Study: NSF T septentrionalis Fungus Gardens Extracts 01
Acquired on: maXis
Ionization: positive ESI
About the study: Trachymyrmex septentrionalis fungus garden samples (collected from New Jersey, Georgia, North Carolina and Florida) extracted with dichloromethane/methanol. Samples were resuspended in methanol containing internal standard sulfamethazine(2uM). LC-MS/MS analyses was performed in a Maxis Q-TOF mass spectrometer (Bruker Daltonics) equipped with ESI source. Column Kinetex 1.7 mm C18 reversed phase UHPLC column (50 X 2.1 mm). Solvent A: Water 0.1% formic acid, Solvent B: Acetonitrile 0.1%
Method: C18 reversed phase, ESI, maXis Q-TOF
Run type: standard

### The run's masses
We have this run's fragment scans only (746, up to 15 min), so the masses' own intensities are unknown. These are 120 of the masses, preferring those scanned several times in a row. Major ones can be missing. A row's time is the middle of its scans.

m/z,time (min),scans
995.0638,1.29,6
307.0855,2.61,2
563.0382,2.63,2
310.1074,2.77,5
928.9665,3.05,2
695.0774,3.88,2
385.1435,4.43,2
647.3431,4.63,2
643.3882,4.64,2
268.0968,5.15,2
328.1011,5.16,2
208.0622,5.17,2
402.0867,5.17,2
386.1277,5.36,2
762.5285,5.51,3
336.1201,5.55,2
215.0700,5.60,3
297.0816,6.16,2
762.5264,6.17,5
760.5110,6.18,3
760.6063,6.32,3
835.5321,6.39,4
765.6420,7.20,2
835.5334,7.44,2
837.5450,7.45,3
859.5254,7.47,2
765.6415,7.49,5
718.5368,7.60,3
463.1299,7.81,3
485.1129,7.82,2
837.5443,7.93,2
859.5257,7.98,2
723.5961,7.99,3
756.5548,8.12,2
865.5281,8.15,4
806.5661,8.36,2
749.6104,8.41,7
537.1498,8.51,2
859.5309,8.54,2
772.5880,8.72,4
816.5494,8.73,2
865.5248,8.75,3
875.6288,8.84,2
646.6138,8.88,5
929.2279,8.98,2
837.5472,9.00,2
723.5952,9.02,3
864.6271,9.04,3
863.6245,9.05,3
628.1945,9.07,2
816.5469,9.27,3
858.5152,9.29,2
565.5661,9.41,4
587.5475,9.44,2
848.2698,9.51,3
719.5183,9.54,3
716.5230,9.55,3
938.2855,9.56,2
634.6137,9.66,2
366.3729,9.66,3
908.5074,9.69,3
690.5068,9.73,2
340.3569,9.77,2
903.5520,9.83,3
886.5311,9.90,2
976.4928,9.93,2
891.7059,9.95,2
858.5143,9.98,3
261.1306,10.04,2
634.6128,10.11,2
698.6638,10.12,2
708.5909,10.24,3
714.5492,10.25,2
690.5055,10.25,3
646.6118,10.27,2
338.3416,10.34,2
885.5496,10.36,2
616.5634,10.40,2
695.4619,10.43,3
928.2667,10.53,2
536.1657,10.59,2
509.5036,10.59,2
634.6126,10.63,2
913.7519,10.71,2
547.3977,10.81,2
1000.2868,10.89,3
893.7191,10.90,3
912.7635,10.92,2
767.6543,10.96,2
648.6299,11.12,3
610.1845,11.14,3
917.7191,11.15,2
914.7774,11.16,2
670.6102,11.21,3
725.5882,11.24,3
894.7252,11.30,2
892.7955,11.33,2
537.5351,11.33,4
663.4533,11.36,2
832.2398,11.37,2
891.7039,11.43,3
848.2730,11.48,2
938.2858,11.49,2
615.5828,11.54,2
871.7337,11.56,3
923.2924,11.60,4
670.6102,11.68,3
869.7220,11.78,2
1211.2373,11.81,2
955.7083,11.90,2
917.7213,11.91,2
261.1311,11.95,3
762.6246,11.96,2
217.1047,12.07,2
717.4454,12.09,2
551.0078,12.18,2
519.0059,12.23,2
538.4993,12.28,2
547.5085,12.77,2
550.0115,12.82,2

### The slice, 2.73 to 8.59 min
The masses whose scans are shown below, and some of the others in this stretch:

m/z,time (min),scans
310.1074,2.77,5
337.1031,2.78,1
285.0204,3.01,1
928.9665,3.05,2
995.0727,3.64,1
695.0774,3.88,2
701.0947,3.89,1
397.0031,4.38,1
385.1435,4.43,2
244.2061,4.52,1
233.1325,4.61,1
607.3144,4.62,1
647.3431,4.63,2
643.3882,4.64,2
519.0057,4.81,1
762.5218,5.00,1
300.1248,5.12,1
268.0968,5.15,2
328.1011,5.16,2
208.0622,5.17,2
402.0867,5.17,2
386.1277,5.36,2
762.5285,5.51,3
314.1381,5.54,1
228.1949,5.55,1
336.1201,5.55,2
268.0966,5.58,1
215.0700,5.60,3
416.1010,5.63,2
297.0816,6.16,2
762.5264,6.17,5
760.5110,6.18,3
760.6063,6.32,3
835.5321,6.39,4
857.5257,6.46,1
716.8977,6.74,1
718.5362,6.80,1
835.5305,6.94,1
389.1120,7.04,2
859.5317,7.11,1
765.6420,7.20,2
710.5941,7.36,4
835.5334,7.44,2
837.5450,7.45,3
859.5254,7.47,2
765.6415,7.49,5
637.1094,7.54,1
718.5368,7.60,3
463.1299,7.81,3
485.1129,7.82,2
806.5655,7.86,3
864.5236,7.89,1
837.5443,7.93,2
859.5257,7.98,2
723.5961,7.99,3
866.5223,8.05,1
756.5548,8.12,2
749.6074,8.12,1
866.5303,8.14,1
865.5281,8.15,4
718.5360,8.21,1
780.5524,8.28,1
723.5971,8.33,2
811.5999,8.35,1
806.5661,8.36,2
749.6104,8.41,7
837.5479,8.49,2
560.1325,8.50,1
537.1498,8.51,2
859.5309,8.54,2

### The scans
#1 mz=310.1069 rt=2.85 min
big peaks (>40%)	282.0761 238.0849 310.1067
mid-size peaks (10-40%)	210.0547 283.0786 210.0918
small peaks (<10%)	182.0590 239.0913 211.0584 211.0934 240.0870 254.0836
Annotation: Ion formula probably C18H16NO4+.
Peak formulas, by exact mass:
310.1067: C18H16NO4+ precursor
282.0761: C16H12NO4+ (loss of C2H4)
238.0849: C15H12NO2+ (loss of C3H4O2)
210.0918: C14H12NO+
210.0547: C13H8NO2+
182.0590: C12H8NO+

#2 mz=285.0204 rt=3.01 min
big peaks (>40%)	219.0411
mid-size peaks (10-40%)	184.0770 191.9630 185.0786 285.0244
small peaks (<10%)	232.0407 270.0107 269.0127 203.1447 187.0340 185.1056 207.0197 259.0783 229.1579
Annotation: Ion formula probably C10H10ClN4O2S+. A better scan would help confirm this.

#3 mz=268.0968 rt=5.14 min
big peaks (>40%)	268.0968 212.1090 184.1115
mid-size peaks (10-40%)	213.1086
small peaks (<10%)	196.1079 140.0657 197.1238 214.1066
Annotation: Composition C16H14NO3+; not identified further. A better scan would help confirm this.

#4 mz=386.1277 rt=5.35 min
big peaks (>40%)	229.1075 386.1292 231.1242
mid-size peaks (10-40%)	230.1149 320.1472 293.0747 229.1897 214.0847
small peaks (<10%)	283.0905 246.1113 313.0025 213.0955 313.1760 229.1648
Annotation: Likely formula C18H19N5O3S ([M+H]+, ion C18H20N5O3S+).
Peak formulas, by exact mass:
386.1292: C18H20N5O3S+ precursor
293.0747: C17H13N2OS+ (loss of CH7N3O2)
283.0905: C16H15N2OS+
246.1113: C14H16NO3+
231.1242: C12H15N4O+
230.1149: C12H14N4O+•
229.1075: C12H13N4O+
214.0847: C11H10N4O+•

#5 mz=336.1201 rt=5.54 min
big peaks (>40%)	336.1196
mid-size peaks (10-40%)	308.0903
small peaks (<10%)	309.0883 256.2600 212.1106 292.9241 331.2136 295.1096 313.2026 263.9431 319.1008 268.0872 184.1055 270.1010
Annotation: [M+Na]+ of C18H19NO4; best candidate, uncertain: Coumarin 314, CCOC(=O)c1cc2cc3c4c(c2oc1=O)CCCN4CCC3. A better scan would help confirm this.
Peak formulas, by exact mass:
336.1196: C18H19NNaO4+ precursor
308.0903: C16H15NNaO4+ (loss of C2H4)
Structure candidates for C18H19NO4 [M+Na]+, most likely first:
Coumarin 314, CCOC(=O)c1cc2cc3c4c(c2oc1=O)CCCN4CCC3 64%
CCOC(=O)c1c(-c2ccccc2)c(C(C)=O)c(=O)n(C)c1C 4%
diethyl 2-[(naphthalen-1-ylamino)methylidene]propanedioate, CCOC(=O)C(=CNc1cccc2ccccc12)C(=O)OCC 3%
not listed 29%

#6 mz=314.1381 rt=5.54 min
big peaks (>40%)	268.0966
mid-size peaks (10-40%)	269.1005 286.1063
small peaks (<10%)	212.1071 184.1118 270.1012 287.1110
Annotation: Comes out with scan 5, and the two masses fit one molecule, C18H19NO4, as [M+Na]+ there and [M+H]+ here. Likely Coumarin 314, CCOC(=O)c1cc2cc3c4c(c2oc1=O)CCCN4CCC3 (C18H19NO4, [M+H]+).
Peak formulas, by exact mass:
286.1063: C16H16NO4+ (loss of C2H4)
268.0966: C16H14NO3+ (loss of C2H6O)
212.1071: C14H14NO+
Structure candidates for C18H19NO4 [M+H]+, most likely first:
Coumarin 314, CCOC(=O)c1cc2cc3c4c(c2oc1=O)CCCN4CCC3 89%
not listed 11%

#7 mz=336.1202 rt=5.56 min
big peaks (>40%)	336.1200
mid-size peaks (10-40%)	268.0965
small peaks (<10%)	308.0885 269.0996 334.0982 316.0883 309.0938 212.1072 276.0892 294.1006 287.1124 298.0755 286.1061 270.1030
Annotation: Elutes with scan 6, and together they fit one molecule, C18H19NO4, as [M+H]+ there and [M+Na]+ here. C18H19NO4, seen as [M+Na]+; assigned to Coumarin 314, CCOC(=O)c1cc2cc3c4c(c2oc1=O)CCCN4CCC3. Likely class: Coumarins and derivatives.
Peak formulas, by exact mass:
336.1200: C18H19NNaO4+ precursor
308.0885: C16H15NNaO4+ (loss of C2H4)
268.0965: C16H14NO3+ from *C(=O)c1cc2cc3c4c(c2oc1=O)CCCN4CCC3
212.1072: C14H14NO+
Structure candidates for C18H19NO4 [M+Na]+, most likely first:
Coumarin 314, CCOC(=O)c1cc2cc3c4c(c2oc1=O)CCCN4CCC3 93%
not listed 7%

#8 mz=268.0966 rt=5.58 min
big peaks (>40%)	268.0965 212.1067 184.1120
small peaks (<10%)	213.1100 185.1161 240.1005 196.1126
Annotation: Composition C16H14NO3+; not identified further. May be an in-source fragment.
Peak formulas, by exact mass:
268.0965: C16H14NO3+ precursor
212.1067: C14H14NO+ (loss of C2O2)
184.1120: C13H14N+ (loss of C3O3)

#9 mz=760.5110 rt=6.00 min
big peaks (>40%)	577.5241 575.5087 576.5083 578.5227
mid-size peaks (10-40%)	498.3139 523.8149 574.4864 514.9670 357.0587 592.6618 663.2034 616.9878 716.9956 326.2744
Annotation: Composition C40H75NO10P+; not identified further.

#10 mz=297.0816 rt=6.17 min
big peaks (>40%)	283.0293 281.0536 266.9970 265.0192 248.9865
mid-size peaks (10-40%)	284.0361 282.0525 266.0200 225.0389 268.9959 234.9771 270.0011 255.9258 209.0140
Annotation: Reads as siloxane background ion.

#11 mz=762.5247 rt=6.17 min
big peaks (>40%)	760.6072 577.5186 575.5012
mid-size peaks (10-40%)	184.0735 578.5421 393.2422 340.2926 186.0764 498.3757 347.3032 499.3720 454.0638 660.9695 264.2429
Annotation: Level 3: PS 34:1 | C40H76NO10P | [M+H]+.
Peak formulas, by exact mass:
577.5186: C37H69O4+
575.5012: C37H67O4+
393.2422: C26H33O3+
186.0764: C8H12NO4+

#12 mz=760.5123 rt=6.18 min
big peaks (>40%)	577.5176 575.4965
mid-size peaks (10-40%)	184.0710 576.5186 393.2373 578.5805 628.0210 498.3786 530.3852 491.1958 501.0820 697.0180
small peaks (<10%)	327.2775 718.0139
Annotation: Likely the lipid PS 34:2 (C40H74NO10P, [M+H]+).
Peak formulas, by exact mass:
577.5176: C37H69O4+
576.5186: C33H70NO6+
498.3786: C28H52NO6+

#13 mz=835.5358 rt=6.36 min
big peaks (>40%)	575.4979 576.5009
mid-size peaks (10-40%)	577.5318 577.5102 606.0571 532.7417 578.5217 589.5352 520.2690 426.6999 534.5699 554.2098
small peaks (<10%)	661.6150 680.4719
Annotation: Ion formula probably C43H80O13P+. A better scan would help confirm this.

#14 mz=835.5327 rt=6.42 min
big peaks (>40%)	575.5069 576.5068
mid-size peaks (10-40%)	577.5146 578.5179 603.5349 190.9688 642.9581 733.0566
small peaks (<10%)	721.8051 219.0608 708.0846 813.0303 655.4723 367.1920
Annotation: Ion formula probably C43H80O13P+. A better scan would help confirm this.

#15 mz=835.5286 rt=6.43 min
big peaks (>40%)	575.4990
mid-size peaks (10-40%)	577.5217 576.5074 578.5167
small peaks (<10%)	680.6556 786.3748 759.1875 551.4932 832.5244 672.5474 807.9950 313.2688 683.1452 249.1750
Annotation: Ion formula probably C43H80O13P+. A better scan would help confirm this.

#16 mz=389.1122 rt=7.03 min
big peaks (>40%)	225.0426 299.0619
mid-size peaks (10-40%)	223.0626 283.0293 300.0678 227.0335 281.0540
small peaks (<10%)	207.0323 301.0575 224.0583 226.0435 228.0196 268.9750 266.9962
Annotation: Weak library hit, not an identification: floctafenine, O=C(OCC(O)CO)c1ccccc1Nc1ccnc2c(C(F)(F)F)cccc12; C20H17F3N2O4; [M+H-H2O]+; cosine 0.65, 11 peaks.

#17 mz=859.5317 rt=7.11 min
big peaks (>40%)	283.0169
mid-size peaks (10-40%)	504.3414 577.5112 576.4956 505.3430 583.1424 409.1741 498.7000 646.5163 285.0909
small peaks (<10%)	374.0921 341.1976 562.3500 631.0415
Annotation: Ion formula probably C43H81NaO13P+.

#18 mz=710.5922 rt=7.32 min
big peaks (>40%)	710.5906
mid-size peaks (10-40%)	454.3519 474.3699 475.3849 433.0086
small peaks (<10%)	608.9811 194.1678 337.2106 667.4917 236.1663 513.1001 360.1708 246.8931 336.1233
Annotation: Ion formula probably C42H80NO7+.

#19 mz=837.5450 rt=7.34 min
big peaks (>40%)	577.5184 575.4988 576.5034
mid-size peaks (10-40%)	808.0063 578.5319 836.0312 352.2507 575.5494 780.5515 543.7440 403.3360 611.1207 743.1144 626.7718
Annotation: Ion formula probably C43H82O13P+. A better scan would help confirm this.

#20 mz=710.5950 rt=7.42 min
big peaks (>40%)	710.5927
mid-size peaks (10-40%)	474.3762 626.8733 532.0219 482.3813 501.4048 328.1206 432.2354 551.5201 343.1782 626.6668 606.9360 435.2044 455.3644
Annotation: Ion formula probably C42H80NO7+. A better scan would help confirm this.

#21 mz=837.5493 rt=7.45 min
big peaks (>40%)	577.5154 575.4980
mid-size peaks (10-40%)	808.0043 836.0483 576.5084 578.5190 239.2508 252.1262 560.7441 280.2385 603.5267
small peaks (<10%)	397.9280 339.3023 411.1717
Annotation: Ion formula probably C43H82O13P+.

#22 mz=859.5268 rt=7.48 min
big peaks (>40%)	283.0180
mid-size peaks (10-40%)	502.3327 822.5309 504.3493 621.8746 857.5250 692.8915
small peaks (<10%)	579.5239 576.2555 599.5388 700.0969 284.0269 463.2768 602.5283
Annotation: Ion formula probably C43H81NaO13P+. A better scan would help confirm this.
Peak formulas, by exact mass:
283.0180: C6H13NaO9P+

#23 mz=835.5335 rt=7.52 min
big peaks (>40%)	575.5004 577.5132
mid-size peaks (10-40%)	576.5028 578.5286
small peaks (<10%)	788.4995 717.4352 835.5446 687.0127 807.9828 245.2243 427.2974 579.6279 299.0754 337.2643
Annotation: Likely formula C43H79O13P ([M+H]+, ion C43H80O13P+).
Peak formulas, by exact mass:
717.4352: C37H66O11P+
575.5004: C37H67O4+
299.0754: C13H15O8+

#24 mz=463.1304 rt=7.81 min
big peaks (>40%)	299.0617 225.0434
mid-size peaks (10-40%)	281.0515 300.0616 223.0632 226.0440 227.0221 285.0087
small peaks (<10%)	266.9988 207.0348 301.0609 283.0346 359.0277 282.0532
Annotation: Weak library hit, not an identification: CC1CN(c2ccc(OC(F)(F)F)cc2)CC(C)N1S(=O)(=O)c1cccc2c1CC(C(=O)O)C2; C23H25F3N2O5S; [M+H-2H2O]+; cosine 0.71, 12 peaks.

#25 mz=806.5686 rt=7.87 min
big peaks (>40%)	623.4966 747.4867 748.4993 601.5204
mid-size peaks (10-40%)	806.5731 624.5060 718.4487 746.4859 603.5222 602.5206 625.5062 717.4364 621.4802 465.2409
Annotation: Likely the lipid PC 38:6 (C46H80NO8P, [M+H]+).
Peak formulas, by exact mass:
806.5731: C46H81NO8P+ precursor
746.4859: C43H71O8P+•
603.5222: C38H69NO4+•
601.5204: C39H69O4+
465.2409: C25H38O6P+

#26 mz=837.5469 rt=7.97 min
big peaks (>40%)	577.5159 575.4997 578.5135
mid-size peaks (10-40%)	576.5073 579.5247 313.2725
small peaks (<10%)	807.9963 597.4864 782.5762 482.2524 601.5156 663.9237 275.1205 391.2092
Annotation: Likely formula C43H81O13P ([M+H]+, ion C43H82O13P+).

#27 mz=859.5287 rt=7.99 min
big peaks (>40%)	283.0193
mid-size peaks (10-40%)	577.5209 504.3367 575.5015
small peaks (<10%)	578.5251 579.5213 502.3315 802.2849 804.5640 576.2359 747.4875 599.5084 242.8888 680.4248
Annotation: Appears at about the same time as scan 26, and the two masses fit one molecule, C43H81O13P, as [M+H]+ there and [M+Na]+ here. Likely the lipid PI 34:1 (C43H81O13P, [M+Na]+).
Peak formulas, by exact mass:
577.5209: C37H69O4+
283.0193: C6H13NaO9P+

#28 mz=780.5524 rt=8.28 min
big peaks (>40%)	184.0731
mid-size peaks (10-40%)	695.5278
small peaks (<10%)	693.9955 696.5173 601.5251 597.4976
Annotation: Level 3: PC 36:5 | C44H78NO8P | [M+H]+.
Peak formulas, by exact mass:
184.0731: C5H15NO4P+

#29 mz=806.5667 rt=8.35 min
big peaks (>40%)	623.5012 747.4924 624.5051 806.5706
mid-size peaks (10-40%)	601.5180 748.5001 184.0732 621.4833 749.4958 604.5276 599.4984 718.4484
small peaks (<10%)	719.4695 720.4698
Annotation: Ion formula probably C44H82NNaO8P+. Likely class: Glycerophospholipids.
Peak formulas, by exact mass:
806.5706: C44H82NNaO8P+ precursor
748.5001: C41H74NaO8P+•
747.4924: C41H73NaO8P+ (loss of C3H9N)
599.4984: C37H68NaO4+

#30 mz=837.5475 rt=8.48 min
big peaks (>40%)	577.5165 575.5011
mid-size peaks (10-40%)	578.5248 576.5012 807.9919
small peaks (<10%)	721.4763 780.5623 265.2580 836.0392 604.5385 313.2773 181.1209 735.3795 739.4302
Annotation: Likely formula C43H81O13P ([M+H]+, ion C43H82O13P+).
Peak formulas, by exact mass:
721.4763: C41H70O8P+
577.5165: C37H69O4+
575.5011: C37H67O4+

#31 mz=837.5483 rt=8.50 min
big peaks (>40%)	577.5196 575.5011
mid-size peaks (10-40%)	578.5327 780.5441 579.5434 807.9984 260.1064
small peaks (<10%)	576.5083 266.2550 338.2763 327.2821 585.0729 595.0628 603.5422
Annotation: Likely formula C43H81O13P ([M+H]+, ion C43H82O13P+).
Peak formulas, by exact mass:
577.5196: C37H69O4+
575.5011: C37H67O4+

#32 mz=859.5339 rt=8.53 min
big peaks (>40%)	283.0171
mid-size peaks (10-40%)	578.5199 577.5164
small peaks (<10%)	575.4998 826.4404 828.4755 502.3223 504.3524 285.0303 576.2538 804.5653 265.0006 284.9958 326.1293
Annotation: Appears at about the same time as scan 30, and the two masses fit one molecule, C43H81O13P, as [M+H]+ there and [M+Na]+ here. The ion is then C43H81NaO13P+.

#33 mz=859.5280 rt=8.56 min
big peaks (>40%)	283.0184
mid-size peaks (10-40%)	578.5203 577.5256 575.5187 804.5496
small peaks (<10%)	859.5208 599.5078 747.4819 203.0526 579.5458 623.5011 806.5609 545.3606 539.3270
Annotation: Elutes with scan 30, and the two masses fit one molecule, C43H81O13P, as [M+H]+ there and [M+Na]+ here. Likely the lipid PI 34:1 (C43H81O13P, [M+Na]+).
Peak formulas, by exact mass:
859.5208: C43H81NaO13P+ precursor
747.4819: C39H72O11P+
579.5458: C39H72NaO+
575.5187: C41H67O+
545.3606: C29H54O7P+
283.0184: C6H13NaO9P+
203.0526: C6H12NaO6+

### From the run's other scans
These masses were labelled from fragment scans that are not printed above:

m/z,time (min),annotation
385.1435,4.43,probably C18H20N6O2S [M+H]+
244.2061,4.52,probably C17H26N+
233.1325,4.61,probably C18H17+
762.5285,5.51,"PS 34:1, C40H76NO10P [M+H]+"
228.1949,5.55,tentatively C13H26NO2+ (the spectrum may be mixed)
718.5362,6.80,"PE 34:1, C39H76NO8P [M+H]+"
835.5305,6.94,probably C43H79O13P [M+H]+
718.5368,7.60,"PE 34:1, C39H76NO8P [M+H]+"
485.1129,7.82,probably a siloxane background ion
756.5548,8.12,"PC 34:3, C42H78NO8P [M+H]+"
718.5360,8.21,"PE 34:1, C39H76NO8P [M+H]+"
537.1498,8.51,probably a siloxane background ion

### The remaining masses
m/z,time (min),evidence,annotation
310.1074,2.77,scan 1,tentatively C18H16NO4+
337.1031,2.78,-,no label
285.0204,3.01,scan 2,tentatively C10H10ClN4O2S+
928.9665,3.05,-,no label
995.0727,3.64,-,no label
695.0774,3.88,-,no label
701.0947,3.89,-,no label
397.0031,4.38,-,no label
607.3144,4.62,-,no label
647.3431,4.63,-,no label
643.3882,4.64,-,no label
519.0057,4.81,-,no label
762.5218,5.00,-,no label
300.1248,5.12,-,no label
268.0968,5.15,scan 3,probably C16H14NO3+
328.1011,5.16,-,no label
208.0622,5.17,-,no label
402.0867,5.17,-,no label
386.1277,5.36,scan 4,probably C18H19N5O3S [M+H]+
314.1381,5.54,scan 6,"likely Coumarin 314, C18H19NO4 [M+H]+, usually a lab contaminant"
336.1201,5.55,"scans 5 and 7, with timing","probably [M+Na]+ of the molecule that gives 314.1381 (likely Coumarin 314), usually a lab contaminant"
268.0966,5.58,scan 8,C16H14NO3+
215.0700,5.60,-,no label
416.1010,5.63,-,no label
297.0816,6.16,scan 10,probably a siloxane background ion
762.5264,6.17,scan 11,"PS 34:1, C40H76NO10P [M+H]+"
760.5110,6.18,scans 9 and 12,"likely PS 34:2, C40H74NO10P [M+H]+"
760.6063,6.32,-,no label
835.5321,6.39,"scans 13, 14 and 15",tentatively C43H80O13P+
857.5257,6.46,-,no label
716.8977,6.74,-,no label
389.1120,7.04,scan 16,no label
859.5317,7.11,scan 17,tentatively C43H81NaO13P+
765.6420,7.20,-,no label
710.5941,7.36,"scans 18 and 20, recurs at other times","tentatively C42H80NO7+ (perhaps background, or a peak's tail)"
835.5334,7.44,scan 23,probably C43H79O13P [M+H]+
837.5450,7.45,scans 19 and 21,tentatively C43H82O13P+
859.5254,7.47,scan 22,tentatively C43H81NaO13P+
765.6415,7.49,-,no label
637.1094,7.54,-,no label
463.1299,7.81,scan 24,no label
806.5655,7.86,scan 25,"likely PC 38:6, C46H80NO8P [M+H]+"
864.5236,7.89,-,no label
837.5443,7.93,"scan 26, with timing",probably [M+H]+ of the molecule that gives 859.5257 (likely PI 34:1)
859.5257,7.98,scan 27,"likely PI 34:1, C43H81O13P [M+Na]+"
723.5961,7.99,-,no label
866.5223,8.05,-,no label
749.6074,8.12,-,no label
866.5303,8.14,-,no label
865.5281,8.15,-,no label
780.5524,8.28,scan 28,"PC 36:5, C44H78NO8P [M+H]+"
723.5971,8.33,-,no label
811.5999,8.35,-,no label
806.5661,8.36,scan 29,tentatively C44H82NNaO8P+
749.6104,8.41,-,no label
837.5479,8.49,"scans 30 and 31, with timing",probably [M+H]+ of the molecule that gives 859.5309 (likely PI 34:1)
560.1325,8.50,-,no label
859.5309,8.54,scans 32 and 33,"likely PI 34:1, C43H81O13P [M+Na]+"

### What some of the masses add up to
- At 5.54 min, 2 masses probably come from one molecule, likely Coumarin 314 (C18H19NO4), usually a lab contaminant: 314.1381 [M+H]+ and 336.1201 [M+Na]+.
- At 7.98 min, 2 masses probably come from one molecule, likely PI 34:1 (C43H81O13P): 859.5257 [M+Na]+ and 837.5443 [M+H]+.
- At 8.54 min, 2 masses probably come from one molecule, likely PI 34:1 (C43H81O13P): 859.5309 [M+Na]+ and 837.5479 [M+H]+.